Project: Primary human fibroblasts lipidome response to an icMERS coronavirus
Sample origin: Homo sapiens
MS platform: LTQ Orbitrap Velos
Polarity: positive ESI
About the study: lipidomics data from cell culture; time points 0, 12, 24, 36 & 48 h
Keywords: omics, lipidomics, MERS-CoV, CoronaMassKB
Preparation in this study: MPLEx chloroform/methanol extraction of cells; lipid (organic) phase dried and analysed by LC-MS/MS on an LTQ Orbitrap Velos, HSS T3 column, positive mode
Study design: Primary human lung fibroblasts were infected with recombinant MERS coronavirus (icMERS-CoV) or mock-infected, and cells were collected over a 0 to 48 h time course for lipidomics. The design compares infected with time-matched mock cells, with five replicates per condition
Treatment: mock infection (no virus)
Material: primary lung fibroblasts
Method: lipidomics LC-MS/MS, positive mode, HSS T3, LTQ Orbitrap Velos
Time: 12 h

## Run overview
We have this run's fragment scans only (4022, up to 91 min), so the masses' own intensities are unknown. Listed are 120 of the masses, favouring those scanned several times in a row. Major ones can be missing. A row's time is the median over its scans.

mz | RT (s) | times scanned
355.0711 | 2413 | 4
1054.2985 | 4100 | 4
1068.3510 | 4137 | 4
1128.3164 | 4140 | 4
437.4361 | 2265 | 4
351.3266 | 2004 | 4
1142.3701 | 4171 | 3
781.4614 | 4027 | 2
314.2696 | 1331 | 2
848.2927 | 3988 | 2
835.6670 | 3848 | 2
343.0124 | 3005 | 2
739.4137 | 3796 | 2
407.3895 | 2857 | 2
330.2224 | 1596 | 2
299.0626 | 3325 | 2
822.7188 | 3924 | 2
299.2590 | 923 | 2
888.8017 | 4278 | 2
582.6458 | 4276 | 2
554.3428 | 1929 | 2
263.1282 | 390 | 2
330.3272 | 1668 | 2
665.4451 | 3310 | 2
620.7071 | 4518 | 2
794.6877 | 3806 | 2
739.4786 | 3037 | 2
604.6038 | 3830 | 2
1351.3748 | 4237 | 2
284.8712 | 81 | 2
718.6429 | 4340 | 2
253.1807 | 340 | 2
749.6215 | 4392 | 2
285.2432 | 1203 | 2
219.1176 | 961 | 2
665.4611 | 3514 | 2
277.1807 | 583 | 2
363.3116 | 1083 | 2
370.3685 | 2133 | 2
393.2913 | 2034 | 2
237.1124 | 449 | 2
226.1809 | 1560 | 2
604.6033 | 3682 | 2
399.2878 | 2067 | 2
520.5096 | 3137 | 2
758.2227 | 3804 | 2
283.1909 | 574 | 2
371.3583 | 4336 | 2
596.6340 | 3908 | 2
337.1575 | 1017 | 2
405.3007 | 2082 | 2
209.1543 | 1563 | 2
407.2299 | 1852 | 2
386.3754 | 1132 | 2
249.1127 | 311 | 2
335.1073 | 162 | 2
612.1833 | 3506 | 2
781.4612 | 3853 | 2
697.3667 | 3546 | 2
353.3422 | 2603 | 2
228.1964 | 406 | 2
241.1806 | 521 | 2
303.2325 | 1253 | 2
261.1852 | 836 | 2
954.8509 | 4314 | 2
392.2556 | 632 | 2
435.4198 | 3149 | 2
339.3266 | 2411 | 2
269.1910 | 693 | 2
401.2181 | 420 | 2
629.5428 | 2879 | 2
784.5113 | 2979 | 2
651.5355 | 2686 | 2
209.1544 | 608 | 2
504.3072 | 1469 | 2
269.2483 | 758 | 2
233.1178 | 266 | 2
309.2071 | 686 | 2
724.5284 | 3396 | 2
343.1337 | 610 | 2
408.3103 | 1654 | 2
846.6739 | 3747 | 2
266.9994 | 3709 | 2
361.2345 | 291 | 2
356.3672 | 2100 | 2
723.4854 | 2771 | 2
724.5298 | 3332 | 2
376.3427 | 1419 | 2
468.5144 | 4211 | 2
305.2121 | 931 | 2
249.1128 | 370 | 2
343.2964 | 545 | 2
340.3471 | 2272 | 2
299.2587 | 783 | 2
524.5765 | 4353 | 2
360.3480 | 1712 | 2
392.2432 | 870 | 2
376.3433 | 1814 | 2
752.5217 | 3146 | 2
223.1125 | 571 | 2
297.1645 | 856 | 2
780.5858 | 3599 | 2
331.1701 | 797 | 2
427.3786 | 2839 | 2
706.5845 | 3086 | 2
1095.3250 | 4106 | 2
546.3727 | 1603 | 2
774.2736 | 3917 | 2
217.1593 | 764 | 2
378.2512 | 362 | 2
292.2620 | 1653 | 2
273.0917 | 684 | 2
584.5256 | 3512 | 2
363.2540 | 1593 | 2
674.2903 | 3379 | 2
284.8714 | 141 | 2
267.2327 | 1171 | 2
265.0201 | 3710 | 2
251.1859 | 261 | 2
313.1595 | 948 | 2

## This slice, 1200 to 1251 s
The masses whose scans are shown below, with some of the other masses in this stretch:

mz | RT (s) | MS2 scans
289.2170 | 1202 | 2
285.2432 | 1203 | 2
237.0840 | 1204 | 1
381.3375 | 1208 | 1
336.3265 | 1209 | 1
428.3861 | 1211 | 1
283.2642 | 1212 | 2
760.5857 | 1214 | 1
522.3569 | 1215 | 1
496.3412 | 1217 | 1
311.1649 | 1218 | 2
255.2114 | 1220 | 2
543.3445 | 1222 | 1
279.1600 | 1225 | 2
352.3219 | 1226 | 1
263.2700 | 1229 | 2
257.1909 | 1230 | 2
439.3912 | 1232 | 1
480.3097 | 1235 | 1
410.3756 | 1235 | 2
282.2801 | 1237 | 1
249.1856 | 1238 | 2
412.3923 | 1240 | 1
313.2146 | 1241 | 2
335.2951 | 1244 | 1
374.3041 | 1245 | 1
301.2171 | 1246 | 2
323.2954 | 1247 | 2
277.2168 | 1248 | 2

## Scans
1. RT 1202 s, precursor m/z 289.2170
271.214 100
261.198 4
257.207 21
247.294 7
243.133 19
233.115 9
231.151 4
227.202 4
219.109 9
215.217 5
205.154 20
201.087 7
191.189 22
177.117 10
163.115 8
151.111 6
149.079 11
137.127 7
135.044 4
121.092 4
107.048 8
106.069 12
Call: Composition C19H29O2+; not identified further. A better scan would help confirm this. Much of the strong signal is not assigned to this ion.

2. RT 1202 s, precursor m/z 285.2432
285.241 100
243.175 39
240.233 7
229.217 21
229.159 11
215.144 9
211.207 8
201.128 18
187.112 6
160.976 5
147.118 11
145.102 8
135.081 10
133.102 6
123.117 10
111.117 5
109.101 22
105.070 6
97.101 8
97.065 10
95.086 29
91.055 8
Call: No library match. No confident formula. By mass alone: 123.117 C9H15+, 111.117 C8H15+, 109.101 C8H13+, 97.101 C7H13+, 97.065 C6H9O+, 95.086 C7H11+.

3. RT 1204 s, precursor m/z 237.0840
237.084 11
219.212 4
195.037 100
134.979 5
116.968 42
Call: Likely calcium adduct ion: CaC8H21O3S+. Confidence 0.93.

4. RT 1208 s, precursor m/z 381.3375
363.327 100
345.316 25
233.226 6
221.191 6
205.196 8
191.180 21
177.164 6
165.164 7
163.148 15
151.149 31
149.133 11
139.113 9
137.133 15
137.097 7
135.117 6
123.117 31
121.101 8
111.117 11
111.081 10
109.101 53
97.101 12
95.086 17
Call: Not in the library, but it fragments like FA 22:1 offset by +42.0106 = +C2H2O. Likely C24H44O3, observed as [M+H]+. The link is tentative.
Fragment ions:
- 95.086 = C7H11+
- 97.101 = C7H13+
- 109.101 = C8H13+
- 111.081 = C7H11O+
- 111.117 = C8H15+
- 121.101 = C9H13+
- 123.117 = C9H15+
- 135.117 = C10H15+
- 137.097 = C9H13O+
- 137.133 = C10H17+
- 139.113 = C9H15O+
- 149.133 = C11H17+
- 151.149 = C11H19+
- 163.148 = C12H19+
- 165.164 = C12H21+
- 177.164 = C13H21+
- 191.180 = C14H23+ (C10H22O3 lost)
- 205.196 = C15H25+ (C9H20O3 lost)
- 221.191 = C15H25O+ (C9H20O2 lost)
- 233.226 = C17H29+ (C7H16O3 lost)
- 345.316 = C24H41O+ (2 H2O lost)
- 363.327 = C24H43O2+ (H2O lost)

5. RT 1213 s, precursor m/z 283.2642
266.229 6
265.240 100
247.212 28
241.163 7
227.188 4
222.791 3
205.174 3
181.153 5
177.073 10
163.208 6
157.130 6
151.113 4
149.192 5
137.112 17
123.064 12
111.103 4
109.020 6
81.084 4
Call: Composition C18H35O2+; not identified further. A better scan would help confirm this. Much of the strong signal is not assigned to this ion.

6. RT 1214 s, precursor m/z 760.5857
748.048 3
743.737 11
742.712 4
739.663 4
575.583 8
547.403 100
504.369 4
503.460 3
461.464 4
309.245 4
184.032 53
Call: Likely the lipid PC 34:1 (C42H83NO8P, [M]+). Confidence 0.71.

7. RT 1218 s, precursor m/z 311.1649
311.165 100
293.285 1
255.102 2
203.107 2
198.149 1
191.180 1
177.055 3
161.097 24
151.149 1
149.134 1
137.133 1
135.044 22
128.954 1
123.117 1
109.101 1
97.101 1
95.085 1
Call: Neutral formula C20H22O3 ([M+H]+); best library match Avobenzone, SMILES COc1ccc(C(=O)CC(=O)c2ccc(C(C)(C)C)cc2)cc1.
Fragment ions:
- 95.085 = C7H11+
- 97.101 = C7H13+
- 109.101 = C8H13+
- 123.117 = C9H15+ (C11H8O3 lost)
- 135.044 = C8H7O2+ methylenedioxybenzyl or methoxybenzoyl
- 137.133 = C10H17+ (C10H6O3 lost)
- 149.134 = C11H17+ (C9H6O3 lost)
- 161.097 = C11H13O+ (C9H10O2 lost)
- 177.055 = C10H9O3+ (C10H14 lost)
- 203.107 = C13H15O2+ (C7H8O lost)
- 255.102 = C16H15O3+ (C4H8 lost)
- 311.165 = C20H23O3+ precursor

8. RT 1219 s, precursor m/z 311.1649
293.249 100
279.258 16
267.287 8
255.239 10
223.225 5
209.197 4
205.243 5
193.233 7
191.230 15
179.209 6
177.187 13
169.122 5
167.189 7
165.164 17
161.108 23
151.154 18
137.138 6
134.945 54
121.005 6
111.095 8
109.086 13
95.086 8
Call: Composition C20H23O3+; not identified further. A better scan would help confirm this. Much of the strong signal is not assigned to this ion.

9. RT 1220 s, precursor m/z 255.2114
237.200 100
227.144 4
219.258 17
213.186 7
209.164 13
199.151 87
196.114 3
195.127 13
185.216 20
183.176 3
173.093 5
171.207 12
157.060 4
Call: Composition C19H27+; not identified further. A better scan would help confirm this. Much of the strong signal is not assigned to this ion.

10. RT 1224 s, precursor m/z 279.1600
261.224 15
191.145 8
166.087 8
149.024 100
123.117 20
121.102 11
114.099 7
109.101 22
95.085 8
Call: C16H23O4+; most likely C16H22O4 as [M+H]+. No structure assigned. Confidence 0.95.
Fragment ions:
- 95.085 = C7H11+ (C9H12O4 lost)
- 109.101 = C8H13+ (C8H10O4 lost)
- 121.102 = C9H13+ (C7H10O4 lost)
- 123.117 = C9H15+ (C7H8O4 lost)
- 149.024 = C8H5O3+ (C8H18O lost)

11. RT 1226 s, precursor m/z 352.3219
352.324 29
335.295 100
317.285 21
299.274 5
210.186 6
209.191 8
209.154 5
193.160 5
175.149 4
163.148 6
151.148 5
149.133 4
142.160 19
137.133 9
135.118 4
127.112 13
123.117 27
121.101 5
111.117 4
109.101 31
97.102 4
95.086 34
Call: Composition C22H42NO2+; not identified further. Confidence 0.99.
Fragment ions:
- 95.086 = C7H11+
- 97.102 = C7H13+
- 109.101 = C8H13+
- 121.101 = C9H13+
- 123.117 = C9H15+
- 127.112 = C8H15O+
- 135.118 = C10H15+
- 137.133 = C10H17+
- 142.160 = C9H20N+
- 151.148 = C11H19+
- 163.148 = C12H19+ (C10H23NO2 lost)
- 175.149 = C13H19+
- 193.160 = C13H21O+ (C9H21NO lost)
- 209.154 = C13H21O2+ (C9H21N lost)
- 209.191 = C14H25O+ (C8H17NO lost)
- 210.186 = C13H24NO+ (C9H18O lost)
- 299.274 = C22H35+ (2 H2O + NH3 lost)
- 317.285 = C22H37O+ (H2O + NH3 lost)
- 335.295 = C22H39O2+ (NH3 lost)
- 352.324 = C22H42NO2+ precursor

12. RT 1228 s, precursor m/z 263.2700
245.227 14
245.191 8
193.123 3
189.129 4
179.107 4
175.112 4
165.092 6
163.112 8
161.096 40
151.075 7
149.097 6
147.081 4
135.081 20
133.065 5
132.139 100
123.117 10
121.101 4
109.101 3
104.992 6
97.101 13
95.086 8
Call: Tentative composition C14H35N2O2+. The call may need more than this one scan. Confidence 0.55.
Fragment ions:
- 95.086 = C7H11+
- 97.101 = C7H13+
- 123.117 = C9H15+
- 132.139 = C7H18NO+ (C7H17NO lost)

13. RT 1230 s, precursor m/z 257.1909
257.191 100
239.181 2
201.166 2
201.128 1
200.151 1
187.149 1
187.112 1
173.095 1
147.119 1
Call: Composition C18H25O+; not identified further. Confidence 1.00.
Fragment ions:
- 173.095 = C12H13O+ (C6H12 lost)
- 187.112 = C13H15O+ (C5H10 lost)
- 187.149 = C14H19+ (C4H6O lost)
- 201.128 = C14H17O+ (C4H8 lost)
- 239.181 = C18H23+ (H2O lost)
- 257.191 = C18H25O+ precursor

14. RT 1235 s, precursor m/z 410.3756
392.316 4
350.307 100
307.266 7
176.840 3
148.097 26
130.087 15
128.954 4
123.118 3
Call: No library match. Candidate ion formulas, none certain: C24H48N3O2+, score 0.09. By mass alone: 148.097 C6H14NO3+, 130.087 C6H12NO2+.

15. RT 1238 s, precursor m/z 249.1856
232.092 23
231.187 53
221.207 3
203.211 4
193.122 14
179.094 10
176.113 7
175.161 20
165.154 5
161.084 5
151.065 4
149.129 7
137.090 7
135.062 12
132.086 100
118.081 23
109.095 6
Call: Composition C16H25O2+; not identified further. A better scan would help confirm this. Much of the strong signal is not assigned to this ion.

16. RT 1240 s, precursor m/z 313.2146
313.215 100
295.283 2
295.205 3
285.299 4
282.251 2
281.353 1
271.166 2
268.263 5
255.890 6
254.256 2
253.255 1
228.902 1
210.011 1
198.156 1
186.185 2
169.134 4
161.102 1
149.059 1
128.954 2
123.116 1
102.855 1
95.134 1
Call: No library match. No confident formula. Precursor loses H2O to 295.205.

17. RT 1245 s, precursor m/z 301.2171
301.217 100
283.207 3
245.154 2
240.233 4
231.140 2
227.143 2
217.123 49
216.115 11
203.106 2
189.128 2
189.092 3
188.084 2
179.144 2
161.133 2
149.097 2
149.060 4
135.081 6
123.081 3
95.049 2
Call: Composition C20H29O2+; not identified further. Confidence 1.00.
Fragment ions:
- 123.081 = C8H11O+ (C12H18O lost)
- 135.081 = C9H11O+ (C11H18O lost)
- 149.060 = C9H9O2+ (C11H20 lost)
- 189.092 = C12H13O2+ (C8H16 lost)
- 216.115 = C14H16O2+•
- 217.123 = C14H17O2+ (C6H12 lost)
- 227.143 = C16H19O+ (C4H10O lost)
- 245.154 = C16H21O2+ (C4H8 lost)
- 283.207 = C20H27O+ (H2O lost)
- 301.217 = C20H29O2+ precursor

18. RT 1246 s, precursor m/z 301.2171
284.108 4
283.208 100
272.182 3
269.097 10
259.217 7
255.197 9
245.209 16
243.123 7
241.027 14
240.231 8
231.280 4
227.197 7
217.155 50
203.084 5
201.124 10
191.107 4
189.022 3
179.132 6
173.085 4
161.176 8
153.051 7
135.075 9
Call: Composition C20H29O2+; not identified further. A better scan would help confirm this.

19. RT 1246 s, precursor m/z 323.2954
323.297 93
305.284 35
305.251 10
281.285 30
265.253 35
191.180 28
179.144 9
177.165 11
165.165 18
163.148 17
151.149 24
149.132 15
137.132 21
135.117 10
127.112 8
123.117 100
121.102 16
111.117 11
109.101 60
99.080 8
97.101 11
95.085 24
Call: Composition C21H39O2+; not identified further. Confidence 1.00.
Fragment ions:
- 95.085 = C7H11+
- 97.101 = C7H13+
- 99.080 = C6H11O+
- 109.101 = C8H13+
- 111.117 = C8H15+
- 121.102 = C9H13+
- 123.117 = C9H15+
- 127.112 = C8H15O+ (C13H24O lost)
- 135.117 = C10H15+ (C11H24O2 lost)
- 137.132 = C10H17+ (C11H22O2 lost)
- 149.132 = C11H17+ (C10H22O2 lost)
- 151.149 = C11H19+ (C10H20O2 lost)
- 163.148 = C12H19+ (C9H20O2 lost)
- 165.165 = C12H21+ (C9H18O2 lost)
- 177.165 = C13H21+ (C8H18O2 lost)
- 179.144 = C12H19O+ (C9H20O lost)
- 191.180 = C14H23+ (C7H16O2 lost)
- 265.253 = C18H33O+ (C3H6O lost)
- 281.285 = C19H37O+ (C2H2O lost)
- 305.284 = C21H37O+ (H2O lost)
- 323.297 = C21H39O2+ precursor

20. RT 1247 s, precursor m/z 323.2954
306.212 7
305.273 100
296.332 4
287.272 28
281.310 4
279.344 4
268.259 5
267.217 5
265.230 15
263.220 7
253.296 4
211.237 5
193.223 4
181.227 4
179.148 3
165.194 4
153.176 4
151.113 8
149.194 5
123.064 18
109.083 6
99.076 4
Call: Composition C21H39O2+; not identified further. A better scan would help confirm this. Much of the strong signal is not assigned to this ion.

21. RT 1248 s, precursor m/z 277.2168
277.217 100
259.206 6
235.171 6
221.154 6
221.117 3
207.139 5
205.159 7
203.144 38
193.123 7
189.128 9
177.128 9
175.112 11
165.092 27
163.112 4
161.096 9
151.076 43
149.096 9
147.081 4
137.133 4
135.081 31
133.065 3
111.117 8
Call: Composition C18H29O2+; not identified further. Confidence 1.00.
Fragment ions:
- 111.117 = C8H15+ (C10H14O2 lost)
- 133.065 = C9H9O+ (C9H20O lost)
- 135.081 = C9H11O+ (C9H18O lost)
- 137.133 = C10H17+ (C8H12O2 lost)
- 147.081 = C10H11O+ (C8H18O lost)
- 149.096 = C10H13O+ (C8H16O lost)
- 151.076 = C9H11O2+ (C9H18 lost)
- 161.096 = C11H13O+ (C7H16O lost)
- 163.112 = C11H15O+ (C7H14O lost)
- 165.092 = C10H13O2+ (C8H16 lost)
- 175.112 = C12H15O+ (C6H14O lost)
- 177.128 = C12H17O+ (C6H12O lost)
- 189.128 = C13H17O+ (C5H12O lost)
- 193.123 = C12H17O2+ (C6H12 lost)
- 203.144 = C14H19O+ (C4H10O lost)
- 205.159 = C14H21O+ (C4H8O lost)
- 207.139 = C13H19O2+ (C5H10 lost)
- 221.154 = C14H21O2+ (C4H8 lost)
- 235.171 = C15H23O2+ (C3H6 lost)
- 259.206 = C18H27O+ (H2O lost)
- 277.217 = C18H29O2+ precursor

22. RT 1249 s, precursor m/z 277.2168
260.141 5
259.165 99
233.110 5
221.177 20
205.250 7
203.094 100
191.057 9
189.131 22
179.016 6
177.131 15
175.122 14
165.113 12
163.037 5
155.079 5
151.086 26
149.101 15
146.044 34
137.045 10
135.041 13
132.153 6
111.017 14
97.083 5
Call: Composition C18H29O2+; not identified further. A better scan would help confirm this. Much of the strong signal is not assigned to this ion.

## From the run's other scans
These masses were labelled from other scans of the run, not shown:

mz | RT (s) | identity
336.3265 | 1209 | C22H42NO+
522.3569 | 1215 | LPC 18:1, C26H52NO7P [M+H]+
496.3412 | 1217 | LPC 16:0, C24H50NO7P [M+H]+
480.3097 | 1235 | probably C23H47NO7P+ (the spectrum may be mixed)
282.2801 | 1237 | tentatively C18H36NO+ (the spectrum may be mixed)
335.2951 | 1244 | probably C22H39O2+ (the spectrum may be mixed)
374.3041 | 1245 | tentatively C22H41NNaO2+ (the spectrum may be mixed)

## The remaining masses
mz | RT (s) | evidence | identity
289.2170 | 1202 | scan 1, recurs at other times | probably C19H29O2+ (the spectrum may be mixed) (perhaps background, or a peak's tail)
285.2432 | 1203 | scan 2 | unlabelled
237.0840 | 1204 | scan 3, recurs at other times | probably a calcium adduct ion (perhaps background, or a peak's tail)
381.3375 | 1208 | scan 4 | probably C24H44O3 [M+H]+
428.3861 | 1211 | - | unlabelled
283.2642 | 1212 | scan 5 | probably C18H35O2+ (the spectrum may be mixed)
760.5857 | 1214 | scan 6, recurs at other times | likely PC 34:1, C42H83NO8P [M]+ (perhaps background, or a peak's tail)
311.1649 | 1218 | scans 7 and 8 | putatively Avobenzone, C20H22O3 [M+H]+
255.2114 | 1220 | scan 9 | probably C19H27+ (the spectrum may be mixed)
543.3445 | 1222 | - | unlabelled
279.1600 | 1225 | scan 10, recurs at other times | probably C16H22O4 [M+H]+ (perhaps background, or a peak's tail)
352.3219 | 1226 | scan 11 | C22H42NO2+
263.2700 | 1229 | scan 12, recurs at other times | tentatively C14H35N2O2+ (perhaps background, or a peak's tail)
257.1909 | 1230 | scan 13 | C18H25O+
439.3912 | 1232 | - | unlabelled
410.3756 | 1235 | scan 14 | unlabelled
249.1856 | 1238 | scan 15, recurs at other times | probably C16H25O2+ (the spectrum may be mixed) (perhaps background, or a peak's tail)
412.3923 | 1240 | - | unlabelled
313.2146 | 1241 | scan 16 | unlabelled
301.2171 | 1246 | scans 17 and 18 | C20H29O2+
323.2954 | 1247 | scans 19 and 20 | C21H39O2+
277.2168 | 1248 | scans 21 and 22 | C18H29O2+